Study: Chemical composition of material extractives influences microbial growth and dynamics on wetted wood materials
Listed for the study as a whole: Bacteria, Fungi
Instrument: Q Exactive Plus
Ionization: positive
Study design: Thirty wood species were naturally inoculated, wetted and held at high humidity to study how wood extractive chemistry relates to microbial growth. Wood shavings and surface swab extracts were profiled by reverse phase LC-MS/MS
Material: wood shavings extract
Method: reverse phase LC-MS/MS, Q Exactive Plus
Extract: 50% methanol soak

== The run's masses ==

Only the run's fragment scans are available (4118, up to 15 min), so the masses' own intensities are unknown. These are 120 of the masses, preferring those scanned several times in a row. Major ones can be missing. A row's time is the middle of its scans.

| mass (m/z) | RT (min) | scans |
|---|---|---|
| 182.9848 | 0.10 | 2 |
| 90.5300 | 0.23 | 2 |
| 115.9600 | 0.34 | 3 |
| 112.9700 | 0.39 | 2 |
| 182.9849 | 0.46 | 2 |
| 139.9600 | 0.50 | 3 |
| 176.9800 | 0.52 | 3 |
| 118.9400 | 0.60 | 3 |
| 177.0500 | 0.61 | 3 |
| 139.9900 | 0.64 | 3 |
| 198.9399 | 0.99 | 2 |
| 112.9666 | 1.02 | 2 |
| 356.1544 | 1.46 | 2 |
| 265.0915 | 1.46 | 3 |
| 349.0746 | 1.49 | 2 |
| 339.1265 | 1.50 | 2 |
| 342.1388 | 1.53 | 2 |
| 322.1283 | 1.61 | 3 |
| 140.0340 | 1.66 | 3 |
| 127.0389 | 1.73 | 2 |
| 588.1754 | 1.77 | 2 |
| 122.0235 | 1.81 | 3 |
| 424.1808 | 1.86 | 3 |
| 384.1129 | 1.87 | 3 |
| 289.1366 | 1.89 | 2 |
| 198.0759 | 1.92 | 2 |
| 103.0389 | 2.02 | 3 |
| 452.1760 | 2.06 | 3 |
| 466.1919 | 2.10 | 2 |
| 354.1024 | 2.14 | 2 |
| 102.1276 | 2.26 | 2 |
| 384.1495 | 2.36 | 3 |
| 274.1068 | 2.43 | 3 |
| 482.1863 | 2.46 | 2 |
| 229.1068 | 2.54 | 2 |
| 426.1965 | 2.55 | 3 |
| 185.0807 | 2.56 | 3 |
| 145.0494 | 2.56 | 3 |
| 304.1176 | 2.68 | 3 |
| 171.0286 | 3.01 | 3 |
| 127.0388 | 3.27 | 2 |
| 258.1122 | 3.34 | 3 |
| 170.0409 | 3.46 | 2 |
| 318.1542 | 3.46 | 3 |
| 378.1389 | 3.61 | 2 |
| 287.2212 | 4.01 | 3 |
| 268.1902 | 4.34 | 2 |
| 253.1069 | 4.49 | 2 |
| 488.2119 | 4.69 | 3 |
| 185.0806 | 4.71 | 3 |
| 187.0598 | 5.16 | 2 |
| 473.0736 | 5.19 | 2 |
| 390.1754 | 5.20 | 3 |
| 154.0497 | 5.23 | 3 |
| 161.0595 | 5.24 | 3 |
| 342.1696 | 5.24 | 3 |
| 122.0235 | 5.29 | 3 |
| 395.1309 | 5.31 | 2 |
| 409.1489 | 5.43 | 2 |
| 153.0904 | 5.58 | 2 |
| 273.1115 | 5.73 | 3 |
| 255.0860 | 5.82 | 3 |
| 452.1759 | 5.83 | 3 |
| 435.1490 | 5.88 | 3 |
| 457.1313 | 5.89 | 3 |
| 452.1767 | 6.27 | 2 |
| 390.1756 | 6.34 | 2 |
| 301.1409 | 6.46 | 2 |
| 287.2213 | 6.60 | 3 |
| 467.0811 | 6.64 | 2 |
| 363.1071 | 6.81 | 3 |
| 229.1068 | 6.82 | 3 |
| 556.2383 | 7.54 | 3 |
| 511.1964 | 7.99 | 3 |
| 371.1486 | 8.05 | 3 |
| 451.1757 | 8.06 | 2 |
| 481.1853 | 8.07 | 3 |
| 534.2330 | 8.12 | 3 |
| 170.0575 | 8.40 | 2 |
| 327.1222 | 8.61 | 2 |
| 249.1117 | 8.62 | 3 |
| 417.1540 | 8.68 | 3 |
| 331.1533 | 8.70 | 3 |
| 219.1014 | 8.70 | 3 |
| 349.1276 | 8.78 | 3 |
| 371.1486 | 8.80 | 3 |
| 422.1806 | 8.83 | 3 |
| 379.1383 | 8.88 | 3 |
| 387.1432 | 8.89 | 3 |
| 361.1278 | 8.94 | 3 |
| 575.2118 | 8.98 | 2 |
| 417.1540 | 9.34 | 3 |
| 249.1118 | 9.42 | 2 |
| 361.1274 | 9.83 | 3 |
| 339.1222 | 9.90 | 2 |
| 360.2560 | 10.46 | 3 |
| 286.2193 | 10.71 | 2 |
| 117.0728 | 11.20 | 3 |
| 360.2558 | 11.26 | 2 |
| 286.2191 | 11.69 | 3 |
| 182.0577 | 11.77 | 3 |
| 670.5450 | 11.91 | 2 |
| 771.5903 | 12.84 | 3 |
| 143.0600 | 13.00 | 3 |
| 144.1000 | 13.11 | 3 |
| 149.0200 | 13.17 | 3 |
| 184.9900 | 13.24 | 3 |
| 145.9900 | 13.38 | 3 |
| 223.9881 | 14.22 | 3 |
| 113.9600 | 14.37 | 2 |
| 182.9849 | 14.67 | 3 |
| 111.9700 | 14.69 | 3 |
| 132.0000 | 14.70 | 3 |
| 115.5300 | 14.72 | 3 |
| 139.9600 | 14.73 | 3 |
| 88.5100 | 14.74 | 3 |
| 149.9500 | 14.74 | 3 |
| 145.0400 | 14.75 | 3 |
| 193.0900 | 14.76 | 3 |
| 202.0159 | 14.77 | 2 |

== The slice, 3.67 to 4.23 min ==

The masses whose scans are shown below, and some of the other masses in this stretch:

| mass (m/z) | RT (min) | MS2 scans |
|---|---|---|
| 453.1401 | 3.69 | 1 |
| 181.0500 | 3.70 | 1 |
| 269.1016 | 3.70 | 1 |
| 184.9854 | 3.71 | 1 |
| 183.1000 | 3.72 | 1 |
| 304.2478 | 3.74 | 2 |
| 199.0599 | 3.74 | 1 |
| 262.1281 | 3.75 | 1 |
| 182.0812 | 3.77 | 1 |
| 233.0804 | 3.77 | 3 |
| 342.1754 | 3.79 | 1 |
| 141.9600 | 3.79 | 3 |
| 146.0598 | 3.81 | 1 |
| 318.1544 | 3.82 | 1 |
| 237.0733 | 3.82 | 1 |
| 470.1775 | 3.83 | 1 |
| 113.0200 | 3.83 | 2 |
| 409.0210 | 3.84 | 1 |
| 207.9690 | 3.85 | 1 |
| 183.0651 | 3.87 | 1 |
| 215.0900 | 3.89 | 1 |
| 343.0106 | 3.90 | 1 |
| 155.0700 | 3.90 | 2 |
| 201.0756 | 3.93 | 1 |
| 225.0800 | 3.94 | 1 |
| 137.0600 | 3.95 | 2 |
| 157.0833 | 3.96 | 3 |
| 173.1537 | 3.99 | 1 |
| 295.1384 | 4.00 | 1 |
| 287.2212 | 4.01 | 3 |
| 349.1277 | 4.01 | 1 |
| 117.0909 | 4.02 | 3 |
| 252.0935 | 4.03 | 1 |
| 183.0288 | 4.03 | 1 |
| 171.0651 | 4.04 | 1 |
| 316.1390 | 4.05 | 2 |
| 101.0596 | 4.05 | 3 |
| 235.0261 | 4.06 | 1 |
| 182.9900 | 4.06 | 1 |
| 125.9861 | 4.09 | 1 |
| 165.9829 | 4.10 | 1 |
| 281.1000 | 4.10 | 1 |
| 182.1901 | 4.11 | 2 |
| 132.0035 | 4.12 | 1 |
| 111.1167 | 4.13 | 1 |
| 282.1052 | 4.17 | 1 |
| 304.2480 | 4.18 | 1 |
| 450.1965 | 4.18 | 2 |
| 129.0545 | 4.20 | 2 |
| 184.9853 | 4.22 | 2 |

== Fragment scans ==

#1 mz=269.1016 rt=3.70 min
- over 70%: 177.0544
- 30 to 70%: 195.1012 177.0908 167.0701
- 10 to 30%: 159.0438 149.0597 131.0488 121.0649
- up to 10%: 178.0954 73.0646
Ion C13H17O6+, likely [M+H]+ of C13H16O6; structure open.
Annotated peaks:
73.0646 C4H9O+
121.0649 C8H9O+
131.0488 C9H7O+
149.0597 C9H9O2+
159.0438 C10H7O2+
167.0701 C9H11O3+
177.0544 C10H9O3+ (loss of C3H8O3)
177.0908 C11H13O2+ (loss of C2H4O4)
195.1012 C11H15O3+ (loss of C2H2O3)
Possible structures for C13H16O6 [M+H]+ (probability):
genipin 10-acetate, COC(=O)C1=COC(O)C2C(COC(C)=O)=CCC12 (11%)
COC(=O)C1=COC(OC(C)=O)C2C(C=O)CCC12 (9%)
something else (80%)

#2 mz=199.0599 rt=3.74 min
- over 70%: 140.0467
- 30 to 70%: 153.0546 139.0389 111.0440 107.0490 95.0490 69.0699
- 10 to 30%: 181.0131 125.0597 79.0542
Composition C9H11O5+; not identified further.
Annotated peaks:
69.0699 C5H9+
79.0542 C6H7+
95.0490 C6H7O+
107.0490 C7H7O+ (loss of C2H4O4)
111.0440 C6H7O2+ (loss of C3H4O3)
125.0597 C7H9O2+ (loss of C2H2O3)
139.0389 C7H7O3+ (loss of C2H4O2)
140.0467 C7H8O3+•
153.0546 C8H9O3+ (loss of CH2O2)

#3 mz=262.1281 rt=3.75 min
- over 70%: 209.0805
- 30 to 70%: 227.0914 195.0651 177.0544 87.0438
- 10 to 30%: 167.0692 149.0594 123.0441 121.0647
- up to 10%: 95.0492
Ion C11H20NO6+, likely [M+NH4]+ of C11H16O6; structure open. Class: Prenol lipids.
Annotated peaks:
87.0438 C4H7O2+
95.0492 C6H7O+
121.0647 C8H9O+
123.0441 C7H7O2+
149.0594 C9H9O2+
167.0692 C9H11O3+
177.0544 C10H9O3+
195.0651 C10H11O4+
209.0805 C11H13O4+ (loss of 2 H2O + NH3)
227.0914 C11H15O5+ (loss of H2O + NH3)
Possible structures for C11H16O6 [M+NH4]+ (probability):
COC(=O)C1=COC(O)C2C1C(O)CC2(C)O (10%)
COC(=O)C1=COC(O)C2OC(CCO)CC12 (5%)
something else (85%)

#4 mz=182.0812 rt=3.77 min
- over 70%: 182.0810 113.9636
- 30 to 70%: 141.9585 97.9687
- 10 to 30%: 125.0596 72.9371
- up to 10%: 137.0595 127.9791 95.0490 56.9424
Ion formula probably C9H12NO3+. Some main peaks are unassigned, so the spectrum may be mixed.

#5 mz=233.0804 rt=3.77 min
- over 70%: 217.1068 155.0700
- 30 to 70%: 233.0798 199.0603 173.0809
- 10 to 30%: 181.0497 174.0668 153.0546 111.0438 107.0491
Ion formula probably C13H13O4+. Another ion of the same compound would help confirm this.

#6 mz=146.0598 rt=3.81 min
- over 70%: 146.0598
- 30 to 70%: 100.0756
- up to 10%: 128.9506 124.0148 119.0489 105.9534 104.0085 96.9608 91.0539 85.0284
Ion formula probably C9H8NO+.

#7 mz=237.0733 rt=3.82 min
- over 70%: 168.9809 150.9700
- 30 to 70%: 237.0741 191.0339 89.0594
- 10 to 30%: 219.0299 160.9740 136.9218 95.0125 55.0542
Ion formula probably C10H14NaO5+. Another ion of the same compound would help confirm this. Some main peaks are unassigned, so the spectrum may be mixed.

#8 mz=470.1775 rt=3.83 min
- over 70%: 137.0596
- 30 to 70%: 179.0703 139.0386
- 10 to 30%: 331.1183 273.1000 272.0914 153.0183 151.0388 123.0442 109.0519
Fragments with one fitting formula: 139.0386 C7H7O3+, 123.0442 C7H7O2+. Candidate ion formulas, none certain: C23H29NNaO8+ 0.41; C18H33NO11P+ 0.21.

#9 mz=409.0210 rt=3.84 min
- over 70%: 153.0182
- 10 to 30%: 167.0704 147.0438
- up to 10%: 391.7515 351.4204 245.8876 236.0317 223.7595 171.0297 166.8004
Fragments with one fitting formula: 167.0704 C9H11O3+. Candidate ion formulas, none certain: C17H13O10S+ 0.14.

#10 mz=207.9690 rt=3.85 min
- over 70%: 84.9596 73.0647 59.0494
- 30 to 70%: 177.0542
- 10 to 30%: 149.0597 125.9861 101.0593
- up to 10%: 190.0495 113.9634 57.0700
No annotation.

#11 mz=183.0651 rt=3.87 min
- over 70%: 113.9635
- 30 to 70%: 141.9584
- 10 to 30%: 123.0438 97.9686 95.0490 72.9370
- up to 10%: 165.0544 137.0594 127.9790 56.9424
Ion C9H11O4+, likely [M+H]+ of C9H10O4; structure open. Some main peaks are unassigned, so the spectrum may be mixed.

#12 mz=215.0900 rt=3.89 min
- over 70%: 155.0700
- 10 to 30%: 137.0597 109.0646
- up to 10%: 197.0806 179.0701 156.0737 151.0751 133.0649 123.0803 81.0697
Ion C10H15O5+, likely [M+H]+ of C10H14O5; structure open.
Annotated peaks:
81.0697 C6H9+
109.0646 C7H9O+
123.0803 C8H11O+ (loss of C2H4O4)
133.0649 C9H9O+
137.0597 C8H9O2+ (loss of C2H6O3)
151.0751 C9H11O2+ (loss of CH2O2 + H2O)
155.0700 C8H11O3+ (loss of C2H4O2)
179.0701 C10H11O3+ (loss of 2 H2O)
197.0806 C10H13O4+ (loss of H2O)

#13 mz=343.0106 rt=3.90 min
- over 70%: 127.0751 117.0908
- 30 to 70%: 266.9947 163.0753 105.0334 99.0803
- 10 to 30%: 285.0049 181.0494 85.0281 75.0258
Fragments with one fitting formula: 127.0751 C7H11O2+, 117.0908 C6H13O2+, 99.0803 C6H11O+, 85.0281 C4H5O2+. Candidate ion formulas, none certain: C11H14NaO7P2+ 0.12.

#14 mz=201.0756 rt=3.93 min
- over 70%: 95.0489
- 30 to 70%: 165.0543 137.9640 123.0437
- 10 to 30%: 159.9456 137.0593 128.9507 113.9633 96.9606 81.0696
Ion C9H13O5+, likely [M+H]+ of C9H12O5; structure open.
Annotated peaks:
81.0696 C6H9+
95.0489 C6H7O+
123.0437 C7H7O2+ (loss of C2H6O3)
137.0593 C8H9O2+ (loss of CH2O2 + H2O)
165.0543 C9H9O3+ (loss of 2 H2O)

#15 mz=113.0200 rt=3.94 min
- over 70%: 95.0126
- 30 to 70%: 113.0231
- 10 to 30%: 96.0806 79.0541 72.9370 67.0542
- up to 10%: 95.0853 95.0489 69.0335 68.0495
No annotation.

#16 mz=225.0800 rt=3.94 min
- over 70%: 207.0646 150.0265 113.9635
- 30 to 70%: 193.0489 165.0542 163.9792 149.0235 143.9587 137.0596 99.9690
Unknown.

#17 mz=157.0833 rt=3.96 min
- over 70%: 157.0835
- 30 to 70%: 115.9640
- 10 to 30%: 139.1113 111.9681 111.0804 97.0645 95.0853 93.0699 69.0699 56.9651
Ion formula probably C6H14NaO3+. This scan alone may not settle the call.

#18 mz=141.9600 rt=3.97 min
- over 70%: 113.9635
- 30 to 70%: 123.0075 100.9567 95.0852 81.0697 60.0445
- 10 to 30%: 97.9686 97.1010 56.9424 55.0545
Unknown.

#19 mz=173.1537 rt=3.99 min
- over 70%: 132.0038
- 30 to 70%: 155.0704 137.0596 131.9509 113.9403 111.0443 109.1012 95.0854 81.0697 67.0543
Ion C10H21O2+, likely [M+H]+ of C10H20O2; structure open. Some main peaks are unassigned, so the spectrum may be mixed.

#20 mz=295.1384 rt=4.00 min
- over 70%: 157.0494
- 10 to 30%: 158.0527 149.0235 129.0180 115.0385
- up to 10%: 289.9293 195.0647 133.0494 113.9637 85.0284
Ion C12H23O8+, likely [M+H]+ of C12H22O8; structure open.
Annotated peaks:
85.0284 C4H5O2+
115.0385 C5H7O3+
129.0180 C5H5O4+
149.0235 C8H5O3+
157.0494 C7H9O4+

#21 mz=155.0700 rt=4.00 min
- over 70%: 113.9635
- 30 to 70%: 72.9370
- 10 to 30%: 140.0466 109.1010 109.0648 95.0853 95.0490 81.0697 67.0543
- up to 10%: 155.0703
Ion C8H11O3+, likely [M+H]+ of C8H10O3; structure open. Some main peaks are unassigned, so the spectrum may be mixed.

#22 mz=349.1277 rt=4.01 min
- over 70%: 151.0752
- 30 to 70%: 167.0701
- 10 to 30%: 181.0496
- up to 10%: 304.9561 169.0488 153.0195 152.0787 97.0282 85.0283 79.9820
Ion C18H21O7+, likely [M+H]+ of C18H20O7; structure open.
Annotated peaks:
85.0283 C4H5O2+
97.0282 C5H5O2+
151.0752 C9H11O2+
167.0701 C9H11O3+
169.0488 C8H9O4+
181.0496 C9H9O4+

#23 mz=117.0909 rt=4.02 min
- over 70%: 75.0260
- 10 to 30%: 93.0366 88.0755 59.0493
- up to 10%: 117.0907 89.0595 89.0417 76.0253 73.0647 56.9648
Composition C6H13O2+; not identified further. This scan alone may not settle the call. Some main peaks are unassigned, so the spectrum may be mixed.

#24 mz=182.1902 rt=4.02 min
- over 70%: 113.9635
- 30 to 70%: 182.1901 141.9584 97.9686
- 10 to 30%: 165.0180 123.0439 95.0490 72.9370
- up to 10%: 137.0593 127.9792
Ion formula probably C12H24N+. The call may need more than this one scan. Some main peaks are unassigned, so the spectrum may be mixed.

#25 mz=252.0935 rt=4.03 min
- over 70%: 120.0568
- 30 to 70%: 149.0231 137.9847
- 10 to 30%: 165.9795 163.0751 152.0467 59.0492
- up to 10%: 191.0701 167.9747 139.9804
No confident match or formula.

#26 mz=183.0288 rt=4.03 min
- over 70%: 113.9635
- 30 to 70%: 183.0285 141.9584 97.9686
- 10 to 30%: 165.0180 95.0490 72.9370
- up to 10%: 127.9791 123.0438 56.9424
Ion formula probably C8H7O5+. Some main peaks are unassigned, so the spectrum may be mixed.

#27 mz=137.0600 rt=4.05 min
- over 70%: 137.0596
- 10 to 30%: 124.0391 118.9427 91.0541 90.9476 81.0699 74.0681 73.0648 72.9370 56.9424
Ion formula probably C8H9O2+.

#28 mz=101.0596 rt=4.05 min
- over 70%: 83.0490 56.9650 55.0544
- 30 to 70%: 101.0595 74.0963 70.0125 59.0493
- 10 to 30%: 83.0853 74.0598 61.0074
Composition C5H9O2+; not identified further. May be an in-source fragment.

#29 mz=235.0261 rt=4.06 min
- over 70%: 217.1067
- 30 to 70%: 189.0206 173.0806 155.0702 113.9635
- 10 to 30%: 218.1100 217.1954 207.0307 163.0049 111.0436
Precursor loses CO to 207.0307, CH2O2 to 189.0206, SO3 to 155.0702. Fragments with one fitting formula: 155.0702 C8H11O3+, 111.0436 C6H7O2+.

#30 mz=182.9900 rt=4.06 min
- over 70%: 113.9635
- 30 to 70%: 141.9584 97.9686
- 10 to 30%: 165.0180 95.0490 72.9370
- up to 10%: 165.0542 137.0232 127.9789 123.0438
Reads as inorganic or metal-containing ion.

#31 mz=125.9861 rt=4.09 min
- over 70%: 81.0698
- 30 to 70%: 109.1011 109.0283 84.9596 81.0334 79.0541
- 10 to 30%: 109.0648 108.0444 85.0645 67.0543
Unassigned.

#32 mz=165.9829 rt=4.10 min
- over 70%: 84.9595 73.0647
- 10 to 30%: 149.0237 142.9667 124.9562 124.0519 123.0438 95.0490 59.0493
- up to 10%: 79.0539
Reads as inorganic or metal-containing ion. This scan alone may not settle the call.

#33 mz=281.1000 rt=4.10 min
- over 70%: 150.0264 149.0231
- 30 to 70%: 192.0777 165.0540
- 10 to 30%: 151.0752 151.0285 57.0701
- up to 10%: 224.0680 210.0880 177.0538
Fragments with one fitting formula: 57.0701 C4H9+.

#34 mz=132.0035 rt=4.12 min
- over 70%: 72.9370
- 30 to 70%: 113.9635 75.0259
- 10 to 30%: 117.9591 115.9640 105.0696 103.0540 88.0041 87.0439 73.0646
Unknown.

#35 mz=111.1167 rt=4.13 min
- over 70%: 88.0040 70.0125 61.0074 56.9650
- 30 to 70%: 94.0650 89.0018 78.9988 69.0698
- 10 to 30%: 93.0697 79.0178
Ion formula probably C8H15+. May be an in-source fragment. Some main peaks are unassigned, so the spectrum may be mixed.

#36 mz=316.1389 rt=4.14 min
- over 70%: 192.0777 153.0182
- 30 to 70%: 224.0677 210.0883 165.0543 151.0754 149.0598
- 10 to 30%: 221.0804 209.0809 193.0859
Ion C14H22NO7+, likely [M+NH4]+ of C14H18O7; structure open.
Annotated peaks:
149.0598 C9H9O2+
151.0754 C9H11O2+
153.0182 C7H5O4+
165.0543 C9H9O3+
192.0777 C11H12O3+•
193.0859 C11H13O3+
209.0809 C11H13O4+
210.0883 C11H14O4+•
221.0804 C12H13O4+
224.0677 C11H12O5+•

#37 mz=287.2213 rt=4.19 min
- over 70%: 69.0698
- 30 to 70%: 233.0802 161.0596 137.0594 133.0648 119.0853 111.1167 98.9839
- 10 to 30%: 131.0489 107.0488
Likely 2,2,4-Trimethyl-1,3-pentadienol diisobutyrate, CC(C)C(=O)OCC(C)(C)C(OC(=O)C(C)C)C(C)C (C16H30O4, [M+H]+). This scan alone may not settle the call.
Annotated peaks:
69.0698 C5H9+
107.0488 C7H7O+
111.1167 C8H15+
119.0853 C9H11+
133.0648 C9H9O+
137.0594 C8H9O2+
Possible structures for C16H30O4 [M+H]+ (probability):
2,2,4-Trimethyl-1,3-pentadienol diisobutyrate, CC(C)C(=O)OCC(C)(C)C(OC(=O)C(C)C)C(C)C (88%)
something else (12%)

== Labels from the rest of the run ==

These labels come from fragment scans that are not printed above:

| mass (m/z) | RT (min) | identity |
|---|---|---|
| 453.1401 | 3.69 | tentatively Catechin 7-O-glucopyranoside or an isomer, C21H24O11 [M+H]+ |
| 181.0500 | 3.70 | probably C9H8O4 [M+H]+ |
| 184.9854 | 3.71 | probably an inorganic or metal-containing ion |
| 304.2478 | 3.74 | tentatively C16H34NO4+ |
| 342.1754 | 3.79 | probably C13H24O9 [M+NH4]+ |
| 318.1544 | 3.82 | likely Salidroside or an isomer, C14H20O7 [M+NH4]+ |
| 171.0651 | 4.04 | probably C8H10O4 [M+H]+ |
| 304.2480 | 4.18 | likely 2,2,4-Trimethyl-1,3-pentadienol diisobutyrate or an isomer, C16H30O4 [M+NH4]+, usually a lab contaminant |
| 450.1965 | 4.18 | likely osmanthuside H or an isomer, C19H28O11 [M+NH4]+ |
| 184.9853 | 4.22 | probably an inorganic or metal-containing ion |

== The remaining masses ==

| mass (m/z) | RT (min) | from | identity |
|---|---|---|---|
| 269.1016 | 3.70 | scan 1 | probably C13H16O6 [M+H]+ |
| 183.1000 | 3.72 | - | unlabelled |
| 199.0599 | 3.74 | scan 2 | C9H11O5+ |
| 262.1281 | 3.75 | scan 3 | probably C11H16O6 [M+NH4]+ |
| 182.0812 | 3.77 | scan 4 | tentatively C9H12NO3+ (the spectrum may be mixed) |
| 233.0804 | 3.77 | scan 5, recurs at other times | tentatively C13H13O4+ (perhaps background, or a peak's tail) |
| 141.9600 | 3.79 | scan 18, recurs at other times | unlabelled (perhaps background, or a peak's tail) |
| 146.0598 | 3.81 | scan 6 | tentatively C9H8NO+ |
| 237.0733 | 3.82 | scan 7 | tentatively C10H14NaO5+ (the spectrum may be mixed) |
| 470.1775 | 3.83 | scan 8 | unlabelled |
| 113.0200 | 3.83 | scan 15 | unlabelled |
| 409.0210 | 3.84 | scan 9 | unlabelled |
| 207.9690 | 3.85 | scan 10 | unlabelled |
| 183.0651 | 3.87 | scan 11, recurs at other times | probably C9H10O4 [M+H]+ (the spectrum may be mixed) (perhaps background, or a peak's tail) |
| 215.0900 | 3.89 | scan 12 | probably C10H14O5 [M+H]+ |
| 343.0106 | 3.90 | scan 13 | unlabelled |
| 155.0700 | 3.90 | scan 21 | probably C8H10O3 [M+H]+ (the spectrum may be mixed) |
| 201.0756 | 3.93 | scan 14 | probably C9H12O5 [M+H]+ |
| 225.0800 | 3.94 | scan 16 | unlabelled |
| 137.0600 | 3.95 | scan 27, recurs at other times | tentatively C8H9O2+ (perhaps background, or a peak's tail) |
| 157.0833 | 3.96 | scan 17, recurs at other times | tentatively C6H14NaO3+ (perhaps background, or a peak's tail) |
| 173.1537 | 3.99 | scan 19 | probably C10H20O2 [M+H]+ (the spectrum may be mixed) |
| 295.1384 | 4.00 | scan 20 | probably C12H22O8 [M+H]+ |
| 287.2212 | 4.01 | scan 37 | likely 2,2,4-Trimethyl-1,3-pentadienol diisobutyrate, C16H30O4 [M+H]+, usually a lab contaminant |
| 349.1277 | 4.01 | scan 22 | probably C18H20O7 [M+H]+ |
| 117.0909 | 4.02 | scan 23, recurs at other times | probably C6H13O2+ (the spectrum may be mixed) (perhaps background, or a peak's tail) |
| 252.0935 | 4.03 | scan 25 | unlabelled |
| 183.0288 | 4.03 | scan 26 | tentatively C8H7O5+ (the spectrum may be mixed) |
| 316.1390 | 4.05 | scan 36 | probably C14H18O7 [M+NH4]+ |
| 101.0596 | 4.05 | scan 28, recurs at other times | probably C5H9O2+ (perhaps background, or a peak's tail) |
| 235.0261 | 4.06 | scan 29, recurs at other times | unlabelled (perhaps background, or a peak's tail) |
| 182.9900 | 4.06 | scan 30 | probably an inorganic or metal-containing ion |
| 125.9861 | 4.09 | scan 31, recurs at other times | unlabelled (perhaps background, or a peak's tail) |
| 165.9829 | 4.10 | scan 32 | probably an inorganic or metal-containing ion |
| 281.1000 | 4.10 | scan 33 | unlabelled |
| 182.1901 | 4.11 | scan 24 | tentatively C12H24N+ (the spectrum may be mixed) |
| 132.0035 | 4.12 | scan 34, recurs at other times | unlabelled (perhaps background, or a peak's tail) |
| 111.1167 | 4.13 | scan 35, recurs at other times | tentatively C8H15+ (the spectrum may be mixed) (perhaps background, or a peak's tail) |
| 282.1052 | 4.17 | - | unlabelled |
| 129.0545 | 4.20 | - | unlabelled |